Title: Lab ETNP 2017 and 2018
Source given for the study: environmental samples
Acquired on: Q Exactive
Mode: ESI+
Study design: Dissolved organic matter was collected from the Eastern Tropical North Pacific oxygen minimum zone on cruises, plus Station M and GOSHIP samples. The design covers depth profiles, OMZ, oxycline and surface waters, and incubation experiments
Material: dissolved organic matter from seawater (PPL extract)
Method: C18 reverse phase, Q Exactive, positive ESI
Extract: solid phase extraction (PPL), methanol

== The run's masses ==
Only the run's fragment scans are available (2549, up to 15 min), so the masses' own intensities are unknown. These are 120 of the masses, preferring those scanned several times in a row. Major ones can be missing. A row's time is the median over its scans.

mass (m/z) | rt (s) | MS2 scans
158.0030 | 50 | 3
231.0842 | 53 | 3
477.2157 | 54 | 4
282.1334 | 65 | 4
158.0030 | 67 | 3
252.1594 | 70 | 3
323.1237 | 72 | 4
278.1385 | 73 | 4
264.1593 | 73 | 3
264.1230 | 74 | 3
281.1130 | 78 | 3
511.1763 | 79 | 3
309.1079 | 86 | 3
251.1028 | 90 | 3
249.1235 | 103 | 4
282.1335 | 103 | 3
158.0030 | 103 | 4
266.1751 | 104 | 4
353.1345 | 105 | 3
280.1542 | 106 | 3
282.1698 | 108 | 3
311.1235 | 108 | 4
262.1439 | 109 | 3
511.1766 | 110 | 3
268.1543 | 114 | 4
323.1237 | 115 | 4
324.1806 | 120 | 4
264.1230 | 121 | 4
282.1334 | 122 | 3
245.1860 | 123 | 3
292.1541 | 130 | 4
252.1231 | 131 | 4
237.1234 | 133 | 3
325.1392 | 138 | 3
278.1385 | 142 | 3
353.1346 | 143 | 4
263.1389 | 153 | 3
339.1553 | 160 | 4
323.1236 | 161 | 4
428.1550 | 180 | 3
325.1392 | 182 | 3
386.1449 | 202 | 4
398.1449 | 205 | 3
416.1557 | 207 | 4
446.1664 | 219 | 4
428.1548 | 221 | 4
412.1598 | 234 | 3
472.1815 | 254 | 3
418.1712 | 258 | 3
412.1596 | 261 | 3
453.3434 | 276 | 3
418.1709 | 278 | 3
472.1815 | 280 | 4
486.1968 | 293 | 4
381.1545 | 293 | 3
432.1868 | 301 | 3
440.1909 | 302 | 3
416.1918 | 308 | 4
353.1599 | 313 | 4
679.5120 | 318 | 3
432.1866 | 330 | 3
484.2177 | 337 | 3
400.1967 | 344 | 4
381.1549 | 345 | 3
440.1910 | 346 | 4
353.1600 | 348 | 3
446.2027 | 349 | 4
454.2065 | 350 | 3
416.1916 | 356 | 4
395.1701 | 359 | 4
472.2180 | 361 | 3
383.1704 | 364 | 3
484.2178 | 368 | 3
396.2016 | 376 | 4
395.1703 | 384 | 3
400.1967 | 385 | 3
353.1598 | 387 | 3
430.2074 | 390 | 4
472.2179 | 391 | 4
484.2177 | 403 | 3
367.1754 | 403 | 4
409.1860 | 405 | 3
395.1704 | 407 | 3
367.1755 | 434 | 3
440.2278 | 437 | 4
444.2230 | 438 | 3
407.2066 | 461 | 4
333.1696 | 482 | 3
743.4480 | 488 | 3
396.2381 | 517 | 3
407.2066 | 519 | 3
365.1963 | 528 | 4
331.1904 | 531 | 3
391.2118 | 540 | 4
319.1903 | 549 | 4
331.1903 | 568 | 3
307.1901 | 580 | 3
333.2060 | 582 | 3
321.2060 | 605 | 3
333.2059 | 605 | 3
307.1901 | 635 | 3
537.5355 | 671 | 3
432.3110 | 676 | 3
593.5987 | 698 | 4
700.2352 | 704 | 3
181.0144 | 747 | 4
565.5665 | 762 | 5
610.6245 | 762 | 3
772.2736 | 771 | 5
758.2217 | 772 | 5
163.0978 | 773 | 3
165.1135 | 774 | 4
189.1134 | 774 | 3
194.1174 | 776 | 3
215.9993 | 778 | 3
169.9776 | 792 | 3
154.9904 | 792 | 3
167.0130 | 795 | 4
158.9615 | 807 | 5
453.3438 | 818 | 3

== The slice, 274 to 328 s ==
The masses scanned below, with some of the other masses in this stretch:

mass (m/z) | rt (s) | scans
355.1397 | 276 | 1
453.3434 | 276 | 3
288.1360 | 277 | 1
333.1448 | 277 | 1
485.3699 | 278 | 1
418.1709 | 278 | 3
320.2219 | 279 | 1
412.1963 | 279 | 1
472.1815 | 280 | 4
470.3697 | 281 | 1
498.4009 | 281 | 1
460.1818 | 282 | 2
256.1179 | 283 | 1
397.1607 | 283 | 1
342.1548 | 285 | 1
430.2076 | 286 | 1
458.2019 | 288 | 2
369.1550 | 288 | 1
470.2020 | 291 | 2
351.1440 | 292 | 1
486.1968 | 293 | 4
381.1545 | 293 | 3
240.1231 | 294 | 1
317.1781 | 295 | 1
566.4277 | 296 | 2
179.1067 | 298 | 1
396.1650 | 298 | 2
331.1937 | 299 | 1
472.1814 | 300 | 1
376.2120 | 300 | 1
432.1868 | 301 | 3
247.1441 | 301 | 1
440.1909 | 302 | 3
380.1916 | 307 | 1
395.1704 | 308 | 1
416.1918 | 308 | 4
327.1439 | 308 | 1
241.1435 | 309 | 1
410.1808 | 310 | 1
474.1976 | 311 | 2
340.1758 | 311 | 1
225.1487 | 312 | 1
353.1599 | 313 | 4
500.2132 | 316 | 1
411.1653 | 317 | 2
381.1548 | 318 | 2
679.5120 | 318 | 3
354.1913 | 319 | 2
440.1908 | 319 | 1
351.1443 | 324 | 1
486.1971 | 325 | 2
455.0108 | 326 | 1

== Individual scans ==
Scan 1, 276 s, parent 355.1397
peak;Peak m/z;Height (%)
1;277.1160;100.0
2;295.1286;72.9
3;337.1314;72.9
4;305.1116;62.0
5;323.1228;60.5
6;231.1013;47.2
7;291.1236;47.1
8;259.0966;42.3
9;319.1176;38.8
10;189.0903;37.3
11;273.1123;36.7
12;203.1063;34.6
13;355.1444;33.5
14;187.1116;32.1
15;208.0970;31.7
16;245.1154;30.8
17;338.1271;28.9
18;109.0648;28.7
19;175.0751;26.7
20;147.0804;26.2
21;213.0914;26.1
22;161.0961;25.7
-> C17H23O8+; most likely C17H22O8 as [M+H]+. No structure assigned. Confidence 0.93.
Fragment ions:
m/z 109.0648 C7H9O+
m/z 147.0804 C10H11O+
m/z 161.0961 C11H13O+
m/z 175.0751 C11H11O2+
m/z 187.1116 C13H15O+
m/z 189.0903 C12H13O2+
m/z 203.1063 C13H15O2+
m/z 213.0914 C14H13O2+
m/z 231.1013 C14H15O3+
m/z 259.0966 C15H15O4+
m/z 273.1123 C16H17O4+
m/z 291.1236 C16H19O5+ loss of CH2O2 + H2O
m/z 319.1176 C17H19O6+ loss of 2 H2O

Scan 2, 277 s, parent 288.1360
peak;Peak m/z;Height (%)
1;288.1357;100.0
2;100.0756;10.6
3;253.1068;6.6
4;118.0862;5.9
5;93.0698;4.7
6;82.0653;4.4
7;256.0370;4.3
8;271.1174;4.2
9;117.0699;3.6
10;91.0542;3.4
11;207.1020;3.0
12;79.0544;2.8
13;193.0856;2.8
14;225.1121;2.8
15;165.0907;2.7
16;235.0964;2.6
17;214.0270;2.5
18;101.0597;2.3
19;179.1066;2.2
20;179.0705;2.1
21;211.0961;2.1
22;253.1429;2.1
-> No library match. No confident formula. Fragments with one fitting formula: 118.0862 C5H12NO2+, 117.0699 C9H9+, 101.0597 C5H9O2+, 100.0756 C5H10NO+, 93.0698 C7H9+, 91.0542 C7H7+, 82.0653 C5H8N+, 79.0544 C6H7+. Often a marker: 91.0542 (benzyl or tropylium); isomers are possible.

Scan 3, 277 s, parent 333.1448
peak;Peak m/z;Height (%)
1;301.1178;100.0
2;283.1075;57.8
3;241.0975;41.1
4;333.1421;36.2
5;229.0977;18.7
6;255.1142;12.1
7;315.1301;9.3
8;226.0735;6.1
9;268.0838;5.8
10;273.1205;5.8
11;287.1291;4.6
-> C17H21N2O5+; most likely C17H20N2O5 as [M+H]+. No structure assigned. Confidence 0.90.
Fragment ions:
m/z 229.0977 C13H13N2O2+
m/z 241.0975 C14H13N2O2+ loss of C3H8O3
m/z 283.1075 C16H15N2O3+
m/z 301.1178 C16H17N2O4+ loss of CH4O
m/z 333.1421 precursor

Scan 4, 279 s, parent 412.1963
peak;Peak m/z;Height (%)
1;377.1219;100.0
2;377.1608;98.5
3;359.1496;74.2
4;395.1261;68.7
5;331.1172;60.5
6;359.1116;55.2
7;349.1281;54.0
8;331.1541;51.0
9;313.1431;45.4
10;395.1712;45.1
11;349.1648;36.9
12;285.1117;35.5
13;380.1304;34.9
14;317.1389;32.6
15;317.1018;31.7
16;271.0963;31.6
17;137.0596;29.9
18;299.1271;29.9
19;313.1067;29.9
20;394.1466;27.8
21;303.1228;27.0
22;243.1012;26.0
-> Composition C20H30NO8+; not identified further. Confidence 0.99.
Fragment ions:
m/z 137.0596 C8H9O2+
m/z 285.1117 C17H17O4+
m/z 299.1271 C18H19O4+
m/z 303.1228 C17H19O5+
m/z 313.1067 C18H17O5+
m/z 313.1431 C19H21O4+
m/z 317.1018 C17H17O6+
m/z 317.1389 C18H21O5+
m/z 331.1172 C18H19O6+
m/z 331.1541 C19H23O5+
m/z 349.1281 C18H21O7+
m/z 349.1648 C19H25O6+ loss of CH5NO2
m/z 359.1496 C20H23O6+ loss of 2 H2O + NH3
m/z 377.1608 C20H25O7+ loss of H2O + NH3
m/z 395.1712 C20H27O8+ loss of NH3

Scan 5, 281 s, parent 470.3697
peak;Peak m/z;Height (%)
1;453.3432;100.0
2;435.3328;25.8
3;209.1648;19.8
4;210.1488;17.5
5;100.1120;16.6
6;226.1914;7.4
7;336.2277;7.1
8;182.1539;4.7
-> Tentatively O=C1CCCCC(=O)NCCCCCCNC(=O)CCCCC(=O)NCCCCCCN1 (C24H44N4O4, [M+NH4]+). Confidence 0.68.
Fragment ions:
m/z 100.1120 C6H14N+
m/z 182.1539 C11H20NO+
m/z 209.1648 C12H21N2O+
m/z 210.1488 C12H20NO2+
m/z 226.1914 C12H24N3O+
m/z 435.3328 C24H43N4O3+ loss of H2O + NH3
m/z 453.3432 C24H45N4O4+ loss of NH3
Structure candidates for C24H44N4O4 [M+NH4]+, most likely first:
O=C1CCCCC(=O)NCCCCCCNC(=O)CCCCC(=O)NCCCCCCN1: 0.68
none of these: 0.32

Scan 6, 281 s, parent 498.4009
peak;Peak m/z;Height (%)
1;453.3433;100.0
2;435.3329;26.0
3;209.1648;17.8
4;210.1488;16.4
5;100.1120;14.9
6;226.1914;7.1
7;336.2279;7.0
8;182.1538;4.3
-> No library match. No confident formula. Mass differences fit C2H7N to 453.3433. Fragments with one fitting formula: 100.1120 C6H14N+.

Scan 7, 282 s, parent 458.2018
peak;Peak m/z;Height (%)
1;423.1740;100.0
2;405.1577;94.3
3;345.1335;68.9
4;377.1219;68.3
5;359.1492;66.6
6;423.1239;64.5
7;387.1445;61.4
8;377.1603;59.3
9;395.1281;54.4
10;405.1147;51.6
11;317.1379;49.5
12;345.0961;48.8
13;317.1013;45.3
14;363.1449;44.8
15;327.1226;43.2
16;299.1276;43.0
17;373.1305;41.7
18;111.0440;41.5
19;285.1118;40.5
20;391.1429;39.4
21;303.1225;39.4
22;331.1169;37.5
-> C21H32NO10+; most likely C21H28O10 as [M+NH4]+. No structure assigned. Confidence 0.95.
Fragment ions:
m/z 111.0440 C6H7O2+
m/z 299.1276 C18H19O4+
m/z 317.1379 C18H21O5+
m/z 327.1226 C19H19O5+
m/z 331.1169 C18H19O6+
m/z 345.0961 C18H17O7+
m/z 345.1335 C19H21O6+
m/z 359.1492 C20H23O6+
m/z 363.1449 C19H23O7+
m/z 377.1219 C19H21O8+
m/z 377.1603 C20H25O7+
m/z 387.1445 C21H23O7+

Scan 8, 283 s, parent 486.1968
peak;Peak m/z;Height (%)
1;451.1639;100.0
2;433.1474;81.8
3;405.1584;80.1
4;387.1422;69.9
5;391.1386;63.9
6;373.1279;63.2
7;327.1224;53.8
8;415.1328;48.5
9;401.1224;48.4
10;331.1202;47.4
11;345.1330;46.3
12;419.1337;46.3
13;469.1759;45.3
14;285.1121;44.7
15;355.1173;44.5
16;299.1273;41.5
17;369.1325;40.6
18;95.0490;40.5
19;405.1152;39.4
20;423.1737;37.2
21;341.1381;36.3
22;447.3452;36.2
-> Composition C22H32NO11+; not identified further. Confidence 1.00.
Fragment ions:
m/z 95.0490 C6H7O+
m/z 327.1224 C19H19O5+
m/z 341.1381 C20H21O5+
m/z 345.1330 C19H21O6+
m/z 355.1173 C20H19O6+
m/z 369.1325 C21H21O6+
m/z 373.1279 C20H21O7+
m/z 387.1422 C21H23O7+
m/z 391.1386 C20H23O8+
m/z 401.1224 C21H21O8+
m/z 419.1337 C21H23O9+
m/z 423.1737 C17H29NO11+•

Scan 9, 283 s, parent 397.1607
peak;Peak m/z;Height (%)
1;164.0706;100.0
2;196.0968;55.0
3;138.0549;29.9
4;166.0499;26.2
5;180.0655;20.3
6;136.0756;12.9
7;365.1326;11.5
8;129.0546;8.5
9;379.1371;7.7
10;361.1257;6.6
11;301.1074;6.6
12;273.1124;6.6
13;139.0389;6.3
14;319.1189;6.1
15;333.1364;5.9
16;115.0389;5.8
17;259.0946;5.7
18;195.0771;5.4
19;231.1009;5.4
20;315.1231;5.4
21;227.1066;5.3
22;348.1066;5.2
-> Probably not a sample metabolite as such: calcium adduct ion, CaC12H29N4O8+. Confidence 0.61.

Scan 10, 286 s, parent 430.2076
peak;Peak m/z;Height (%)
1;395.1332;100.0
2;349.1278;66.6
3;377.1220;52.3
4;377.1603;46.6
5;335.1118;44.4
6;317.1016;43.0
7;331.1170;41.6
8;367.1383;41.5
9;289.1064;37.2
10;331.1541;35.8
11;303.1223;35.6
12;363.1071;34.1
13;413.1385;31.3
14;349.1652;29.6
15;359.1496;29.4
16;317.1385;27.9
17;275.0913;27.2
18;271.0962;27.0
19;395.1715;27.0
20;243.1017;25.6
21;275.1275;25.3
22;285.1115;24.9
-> C20H32NO9+; most likely C20H28O9 as [M+NH4]+. No structure assigned. Confidence 0.76.
Fragment ions:
m/z 285.1115 C17H17O4+
m/z 303.1223 C17H19O5+
m/z 317.1016 C17H17O6+
m/z 317.1385 C18H21O5+
m/z 331.1170 C18H19O6+
m/z 331.1541 C19H23O5+
m/z 335.1118 C17H19O7+
m/z 349.1278 C18H21O7+
m/z 349.1652 C19H25O6+
m/z 359.1496 C20H23O6+
m/z 367.1383 C18H23O8+
m/z 377.1603 C20H25O7+ loss of 2 H2O + NH3
m/z 395.1715 C20H27O8+ loss of H2O + NH3

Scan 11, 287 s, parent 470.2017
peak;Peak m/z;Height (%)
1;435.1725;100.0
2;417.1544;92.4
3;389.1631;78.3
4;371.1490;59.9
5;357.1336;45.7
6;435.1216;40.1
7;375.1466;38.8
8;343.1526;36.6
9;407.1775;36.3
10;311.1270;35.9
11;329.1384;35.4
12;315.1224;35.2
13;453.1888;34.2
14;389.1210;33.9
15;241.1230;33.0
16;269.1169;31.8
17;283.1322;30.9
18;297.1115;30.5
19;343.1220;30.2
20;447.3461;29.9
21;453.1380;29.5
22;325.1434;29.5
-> Composition C22H32NO10+; not identified further.

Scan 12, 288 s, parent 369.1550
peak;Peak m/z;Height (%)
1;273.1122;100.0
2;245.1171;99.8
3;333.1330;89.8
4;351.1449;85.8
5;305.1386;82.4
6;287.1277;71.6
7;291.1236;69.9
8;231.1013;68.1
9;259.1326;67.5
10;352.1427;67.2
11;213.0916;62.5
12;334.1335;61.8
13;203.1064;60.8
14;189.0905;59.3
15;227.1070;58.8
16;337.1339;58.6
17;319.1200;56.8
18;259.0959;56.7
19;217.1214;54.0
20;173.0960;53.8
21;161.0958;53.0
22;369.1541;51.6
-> C18H25O8+; most likely C18H24O8 as [M+H]+. No structure assigned. Confidence 0.87.
Fragment ions:
m/z 161.0958 C11H13O+
m/z 173.0960 C12H13O+
m/z 189.0905 C12H13O2+
m/z 203.1064 C13H15O2+
m/z 217.1214 C14H17O2+
m/z 227.1070 C15H15O2+
m/z 231.1013 C14H15O3+
m/z 245.1171 C15H17O3+
m/z 259.0959 C15H15O4+
m/z 259.1326 C16H19O3+
m/z 273.1122 C16H17O4+
m/z 287.1277 C17H19O4+
m/z 291.1236 C16H19O5+ loss of C2H6O3
m/z 305.1386 C17H21O5+ loss of CH2O2 + H2O
m/z 333.1330 C18H21O6+ loss of 2 H2O
m/z 351.1449 C18H23O7+ loss of H2O
m/z 369.1541 precursor

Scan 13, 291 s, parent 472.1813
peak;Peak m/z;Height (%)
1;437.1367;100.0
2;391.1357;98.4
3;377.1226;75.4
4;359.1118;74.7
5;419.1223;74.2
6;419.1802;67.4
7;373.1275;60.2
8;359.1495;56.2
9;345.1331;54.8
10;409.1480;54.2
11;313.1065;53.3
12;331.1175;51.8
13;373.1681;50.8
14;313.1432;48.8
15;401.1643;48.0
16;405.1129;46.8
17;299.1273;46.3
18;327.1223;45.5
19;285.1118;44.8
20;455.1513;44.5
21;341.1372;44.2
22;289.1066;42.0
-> Composition C21H30NO11+; not identified further. Confidence 0.99.
Fragment ions:
m/z 289.1066 C16H17O5+
m/z 299.1273 C18H19O4+
m/z 313.1065 C18H17O5+
m/z 313.1432 C19H21O4+
m/z 327.1223 C19H19O5+
m/z 331.1175 C18H19O6+
m/z 341.1372 C20H21O5+
m/z 345.1331 C19H21O6+
m/z 359.1118 C19H19O7+
m/z 359.1495 C20H23O6+
m/z 373.1275 C20H21O7+
m/z 377.1226 C19H21O8+
m/z 409.1480 C20H25O9+ loss of CH5NO2
m/z 419.1802 C18H29NO10+•

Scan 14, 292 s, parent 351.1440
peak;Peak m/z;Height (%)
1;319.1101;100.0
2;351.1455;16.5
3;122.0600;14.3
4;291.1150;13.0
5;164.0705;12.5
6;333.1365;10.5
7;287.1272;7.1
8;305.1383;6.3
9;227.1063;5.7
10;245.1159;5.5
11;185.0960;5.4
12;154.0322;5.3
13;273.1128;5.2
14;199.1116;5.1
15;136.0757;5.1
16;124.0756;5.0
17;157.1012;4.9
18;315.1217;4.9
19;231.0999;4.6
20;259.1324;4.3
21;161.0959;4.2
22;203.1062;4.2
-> Composition C18H23O7+; not identified further. A better scan would help confirm this. Much of the strong signal is not assigned to this ion.

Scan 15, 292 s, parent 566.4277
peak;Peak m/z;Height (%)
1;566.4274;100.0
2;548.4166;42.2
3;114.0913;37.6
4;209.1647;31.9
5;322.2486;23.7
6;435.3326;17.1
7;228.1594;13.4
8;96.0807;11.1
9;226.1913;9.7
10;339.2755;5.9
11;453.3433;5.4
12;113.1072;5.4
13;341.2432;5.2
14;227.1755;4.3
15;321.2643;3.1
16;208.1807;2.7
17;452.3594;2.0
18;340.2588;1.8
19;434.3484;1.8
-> Tentatively O=C1CCCCCNC(=O)CCCCCNC(=O)CCCCCNC(=O)CCCCCNC(=O)CCCCCN1 (C30H55N5O5, [M+H]+). Confidence 0.58.
Fragment ions:
m/z 96.0807 C6H10N+
m/z 113.1072 C6H13N2+
m/z 114.0913 C6H12NO+
m/z 208.1807 C12H22N3+
m/z 209.1647 C12H21N2O+
m/z 226.1913 C12H24N3O+
m/z 227.1755 C12H23N2O2+
m/z 228.1594 C12H22NO3+
m/z 322.2486 C18H32N3O2+
m/z 339.2755 C18H35N4O2+
m/z 340.2588 C18H34N3O3+
m/z 341.2432 C18H33N2O4+
m/z 434.3484 C24H44N5O2+
m/z 435.3326 C24H43N4O3+
m/z 452.3594 C24H46N5O3+
m/z 453.3433 C24H45N4O4+
m/z 548.4166 C30H54N5O4+ loss of H2O
m/z 566.4274 precursor
Structure candidates for C30H55N5O5 [M+H]+, most likely first:
O=C1CCCCCNC(=O)CCCCCNC(=O)CCCCCNC(=O)CCCCCNC(=O)CCCCCN1: 0.58
none of these: 0.42

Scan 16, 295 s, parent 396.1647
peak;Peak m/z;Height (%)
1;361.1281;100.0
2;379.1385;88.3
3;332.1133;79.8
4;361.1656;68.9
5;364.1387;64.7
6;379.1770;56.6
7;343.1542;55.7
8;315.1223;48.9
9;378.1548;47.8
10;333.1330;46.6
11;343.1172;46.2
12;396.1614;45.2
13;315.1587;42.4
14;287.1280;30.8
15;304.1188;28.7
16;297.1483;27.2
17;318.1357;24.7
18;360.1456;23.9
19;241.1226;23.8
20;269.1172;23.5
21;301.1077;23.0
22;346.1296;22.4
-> Tentative composition C19H26NO8+. Confidence 0.80.
Fragment ions:
m/z 241.1226 C16H17O2+
m/z 269.1172 C17H17O3+
m/z 287.1280 C17H19O4+
m/z 301.1077 C17H17O5+
m/z 304.1188 C16H18NO5+ loss of C3H8O3
m/z 315.1223 C18H19O5+
m/z 332.1133 C17H18NO6+
m/z 333.1330 C18H21O6+ loss of CH5NO2
m/z 343.1172 C19H19O6+ loss of 2 H2O + NH3
m/z 346.1296 C18H20NO6+
m/z 360.1456 C19H22NO6+ loss of 2 H2O
m/z 361.1281 C19H21O7+ loss of H2O + NH3
m/z 364.1387 C18H22NO7+ loss of CH4O
m/z 378.1548 C19H24NO7+ loss of H2O
m/z 379.1385 C19H23O8+ loss of NH3
m/z 396.1614 precursor

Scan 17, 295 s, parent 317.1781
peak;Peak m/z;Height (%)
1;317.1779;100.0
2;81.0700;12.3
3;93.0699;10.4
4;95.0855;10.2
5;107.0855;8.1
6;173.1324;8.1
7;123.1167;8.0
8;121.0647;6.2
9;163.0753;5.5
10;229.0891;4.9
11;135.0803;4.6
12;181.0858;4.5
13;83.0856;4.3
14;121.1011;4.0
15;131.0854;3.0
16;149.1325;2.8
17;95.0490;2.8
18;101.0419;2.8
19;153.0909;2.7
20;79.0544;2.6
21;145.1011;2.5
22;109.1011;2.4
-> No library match. Tentative formulas, best first: C16H29O4S+, score 0.50. The first would be C16H28O4S as [M+H]+. If C16H29O4S+: assigned product ions: 229.0891 C11H17O3S+, 181.0858 C10H13O3+, 173.1324 C13H17+, 163.0753 C10H11O2+, 153.0909 C9H13O2+, 149.1325 C11H17+, 145.1011 C11H13+, 135.0803 C9H11O+, 131.0854 C10H11+, 123.1167 C9H15+, 121.1011 C9H13+, 121.0647 C8H9O+, 109.1011 C8H13+, 107.0855 C8H11+, 101.0419 C5H9S+, 95.0855 C7H11+, 95.0490 C6H7O+, 93.0699 C7H9+, 83.0856 C6H11+, 81.0700 C6H9+, 79.0544 C6H7+.

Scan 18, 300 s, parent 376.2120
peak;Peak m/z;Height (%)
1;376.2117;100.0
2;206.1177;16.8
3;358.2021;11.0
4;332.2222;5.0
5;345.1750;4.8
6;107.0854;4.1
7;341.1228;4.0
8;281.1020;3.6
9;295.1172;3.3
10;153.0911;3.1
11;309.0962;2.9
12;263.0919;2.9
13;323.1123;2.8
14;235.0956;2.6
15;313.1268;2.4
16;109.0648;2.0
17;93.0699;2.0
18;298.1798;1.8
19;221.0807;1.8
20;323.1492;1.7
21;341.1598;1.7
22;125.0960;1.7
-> C21H30NO5+; most likely C21H29NO5 as [M+H]+. No structure assigned. Confidence 0.74.
Fragment ions:
m/z 93.0699 C7H9+
m/z 107.0854 C8H11+
m/z 109.0648 C7H9O+
m/z 125.0960 C8H13O+
m/z 153.0911 C9H13O2+
m/z 206.1177 C12H16NO2+
m/z 221.0807 C12H13O4+
m/z 235.0956 C13H15O4+
m/z 263.0919 C14H15O5+
m/z 298.1798 C19H24NO2+ loss of C2H6O3
m/z 332.2222 C20H30NO3+ loss of CO2
m/z 358.2021 C21H28NO4+ loss of H2O
m/z 376.2117 precursor

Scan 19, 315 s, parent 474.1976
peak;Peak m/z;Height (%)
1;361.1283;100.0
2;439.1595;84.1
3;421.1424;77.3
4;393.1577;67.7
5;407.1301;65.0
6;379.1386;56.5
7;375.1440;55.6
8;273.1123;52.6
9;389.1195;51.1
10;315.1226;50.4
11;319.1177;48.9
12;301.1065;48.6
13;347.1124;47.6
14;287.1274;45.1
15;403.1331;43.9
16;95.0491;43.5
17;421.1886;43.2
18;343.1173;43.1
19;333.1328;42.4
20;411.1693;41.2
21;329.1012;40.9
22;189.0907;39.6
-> C21H32NO11+; most likely C21H28O11 as [M+NH4]+. No structure assigned. Confidence 0.87.
Fragment ions:
m/z 95.0491 C6H7O+
m/z 189.0907 C12H13O2+
m/z 315.1226 C18H19O5+
m/z 329.1012 C18H17O6+
m/z 333.1328 C18H21O6+
m/z 343.1173 C19H19O6+
m/z 347.1124 C18H19O7+
m/z 361.1283 C19H21O7+
m/z 375.1440 C20H23O7+
m/z 379.1386 C19H23O8+
m/z 439.1595 C21H27O10+ loss of H2O + NH3

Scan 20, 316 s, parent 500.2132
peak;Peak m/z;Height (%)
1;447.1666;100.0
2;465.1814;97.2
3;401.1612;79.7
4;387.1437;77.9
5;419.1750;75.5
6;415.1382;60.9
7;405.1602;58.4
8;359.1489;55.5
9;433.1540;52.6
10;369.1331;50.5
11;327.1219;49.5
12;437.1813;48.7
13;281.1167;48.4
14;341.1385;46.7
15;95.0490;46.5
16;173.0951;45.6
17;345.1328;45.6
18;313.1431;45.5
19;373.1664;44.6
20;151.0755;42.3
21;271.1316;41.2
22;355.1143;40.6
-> C23H34NO11+; most likely C23H30O11 as [M+NH4]+. No structure assigned. Confidence 0.81.
Fragment ions:
m/z 95.0490 C6H7O+
m/z 151.0755 C9H11O2+
m/z 173.0951 C12H13O+
m/z 341.1385 C20H21O5+
m/z 359.1489 C20H23O6+
m/z 369.1331 C21H21O6+
m/z 387.1437 C21H23O7+
m/z 415.1382 C22H23O8+
m/z 437.1813 C22H29O9+ loss of CH5NO2
m/z 447.1666 C23H27O9+ loss of 2 H2O + NH3
Structure candidates for C23H30O11 [M+NH4]+, most likely first:
COC(=O)C12OCC34C(CC5C(C)CC(=O)C(O)C5(C)C3C(O)C1O)OC(=O)C(OC(C)=O)C24: 0.29
COC(=O)C12OCC34C(CC5C(C)=CC(O)C(O)C5(C)C3C(O)C1O)OC(=O)C(OC(C)=O)C24: 0.07
C=C(C)C1CC2OC(=O)C(OC(C)=O)C3C4(C(=O)OC)OCC23C(C(O)C4O)C1(C)CC(=O)O: 0.06
none of these: 0.58

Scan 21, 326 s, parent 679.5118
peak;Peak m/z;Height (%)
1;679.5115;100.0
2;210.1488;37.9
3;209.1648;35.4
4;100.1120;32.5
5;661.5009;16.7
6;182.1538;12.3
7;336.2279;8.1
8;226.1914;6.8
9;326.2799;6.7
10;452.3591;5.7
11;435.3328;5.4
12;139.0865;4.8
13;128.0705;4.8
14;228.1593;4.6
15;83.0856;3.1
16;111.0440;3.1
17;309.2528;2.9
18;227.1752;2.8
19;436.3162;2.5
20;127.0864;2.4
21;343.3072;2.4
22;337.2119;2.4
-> Tentatively O=C1CCCCC(=O)NCCCCCCNC(=O)CCCCC(=O)NCCCCCCNC(=O)CCCCC(=O)NCCCCCCN1 or a related isomer (C36H66N6O6, [M+H]+). Confidence 0.51.
Fragment ions:
m/z 83.0856 C6H11+
m/z 100.1120 C6H14N+
m/z 111.0440 C6H7O2+
m/z 127.0864 C6H11N2O+
m/z 128.0705 C6H10NO2+
m/z 139.0865 C7H11N2O+
m/z 182.1538 C11H20NO+
m/z 209.1648 C12H21N2O+
m/z 210.1488 C12H20NO2+
m/z 226.1914 C12H24N3O+
m/z 227.1752 C12H23N2O2+
m/z 228.1593 C12H22NO3+
m/z 309.2528 C18H33N2O2+
m/z 326.2799 C18H36N3O2+
m/z 336.2279 C18H30N3O3+
m/z 337.2119 C18H29N2O4+
m/z 343.3072 C18H39N4O2+
m/z 435.3328 C24H43N4O3+
m/z 436.3162 C24H42N3O4+
m/z 452.3591 C24H46N5O3+
m/z 661.5009 C36H65N6O5+ loss of H2O
m/z 679.5115 precursor
Structure candidates for C36H66N6O6 [M+H]+, most likely first:
O=C1CCCCC(=O)NCCCCCCNC(=O)CCCCC(=O)NCCCCCCNC(=O)CCCCC(=O)NCCCCCCN1: 0.35
none of these: 0.65

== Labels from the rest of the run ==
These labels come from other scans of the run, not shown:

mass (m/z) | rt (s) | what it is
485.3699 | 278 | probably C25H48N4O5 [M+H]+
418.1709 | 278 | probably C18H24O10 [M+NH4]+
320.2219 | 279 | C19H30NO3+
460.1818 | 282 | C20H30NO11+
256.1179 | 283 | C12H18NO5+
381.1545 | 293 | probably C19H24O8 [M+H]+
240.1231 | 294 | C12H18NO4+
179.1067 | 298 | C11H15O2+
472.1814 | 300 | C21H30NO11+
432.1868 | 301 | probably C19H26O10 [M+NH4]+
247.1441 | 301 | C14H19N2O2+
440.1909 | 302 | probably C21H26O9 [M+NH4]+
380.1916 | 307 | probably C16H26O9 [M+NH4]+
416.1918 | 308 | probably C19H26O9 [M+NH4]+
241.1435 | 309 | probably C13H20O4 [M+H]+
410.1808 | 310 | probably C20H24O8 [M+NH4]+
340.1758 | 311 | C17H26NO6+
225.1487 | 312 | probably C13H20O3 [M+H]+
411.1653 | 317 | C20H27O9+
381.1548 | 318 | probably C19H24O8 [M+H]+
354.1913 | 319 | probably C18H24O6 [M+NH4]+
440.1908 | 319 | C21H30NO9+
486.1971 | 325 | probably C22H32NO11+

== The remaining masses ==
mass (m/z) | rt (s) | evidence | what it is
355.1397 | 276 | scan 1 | probably C17H22O8 [M+H]+
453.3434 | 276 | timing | probably [M+H]+ of the molecule that gives 470.3697 (tentatively O=C1CCCCC(=O)NCCCCCCNC(=O)CCCCC(=O)NCCCCCCN1), usually a lab contaminant
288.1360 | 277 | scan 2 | unknown
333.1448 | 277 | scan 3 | probably C17H20N2O5 [M+H]+
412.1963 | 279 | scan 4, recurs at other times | C20H30NO8+ (perhaps background, or a peak's tail)
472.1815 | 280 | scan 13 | C21H30NO11+
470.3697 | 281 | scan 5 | tentatively O=C1CCCCC(=O)NCCCCCCNC(=O)CCCCC(=O)NCCCCCCN1, C24H44N4O4 [M+NH4]+, usually a lab contaminant
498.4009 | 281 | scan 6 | unknown
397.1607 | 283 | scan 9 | probably a calcium adduct ion
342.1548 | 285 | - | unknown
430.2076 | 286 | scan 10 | probably C20H28O9 [M+NH4]+
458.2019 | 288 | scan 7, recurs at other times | probably C21H28O10 [M+NH4]+ (perhaps background, or a peak's tail)
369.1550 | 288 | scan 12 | probably C18H24O8 [M+H]+
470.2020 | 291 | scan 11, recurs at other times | probably C22H32NO10+ (perhaps background, or a peak's tail)
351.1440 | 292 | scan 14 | probably C18H23O7+ (the spectrum may be mixed)
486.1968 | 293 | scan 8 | C22H32NO11+
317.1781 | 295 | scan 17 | unknown
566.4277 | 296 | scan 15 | tentatively O=C1CCCCCNC(=O)CCCCCNC(=O)CCCCCNC(=O)CCCCCNC(=O)CCCCCN1, C30H55N5O5 [M+H]+, usually a lab contaminant
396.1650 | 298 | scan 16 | tentatively C19H26NO8+
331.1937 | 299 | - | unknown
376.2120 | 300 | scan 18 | probably C21H29NO5 [M+H]+
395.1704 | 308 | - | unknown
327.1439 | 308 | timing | probably [M+H-2H2O]+ of the molecule that gives 380.1916 (C16H26O9)
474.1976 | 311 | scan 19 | probably C21H28O11 [M+NH4]+
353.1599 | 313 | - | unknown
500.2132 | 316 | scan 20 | probably C23H30O11 [M+NH4]+
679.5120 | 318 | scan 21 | tentatively O=C1CCCCC(=O)NCCCCCCNC(=O)CCCCC(=O)NCCCCCCNC(=O)CCCCC(=O)NCCCCCCN1 or an isomer, C36H66N6O6 [M+H]+, usually a lab contaminant
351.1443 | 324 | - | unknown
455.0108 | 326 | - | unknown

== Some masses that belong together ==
- At 281 s, 2 masses probably come from one molecule, tentatively O=C1CCCCC(=O)NCCCCCCNC(=O)CCCCC(=O)NCCCCCCN1 (C24H44N4O4), usually a lab contaminant: 470.3697 [M+NH4]+ and 453.3434 [M+H]+.
- At 307 s, 2 masses probably come from one molecule, C16H26O9: 380.1916 [M+NH4]+ and 327.1439 [M+H-2H2O]+.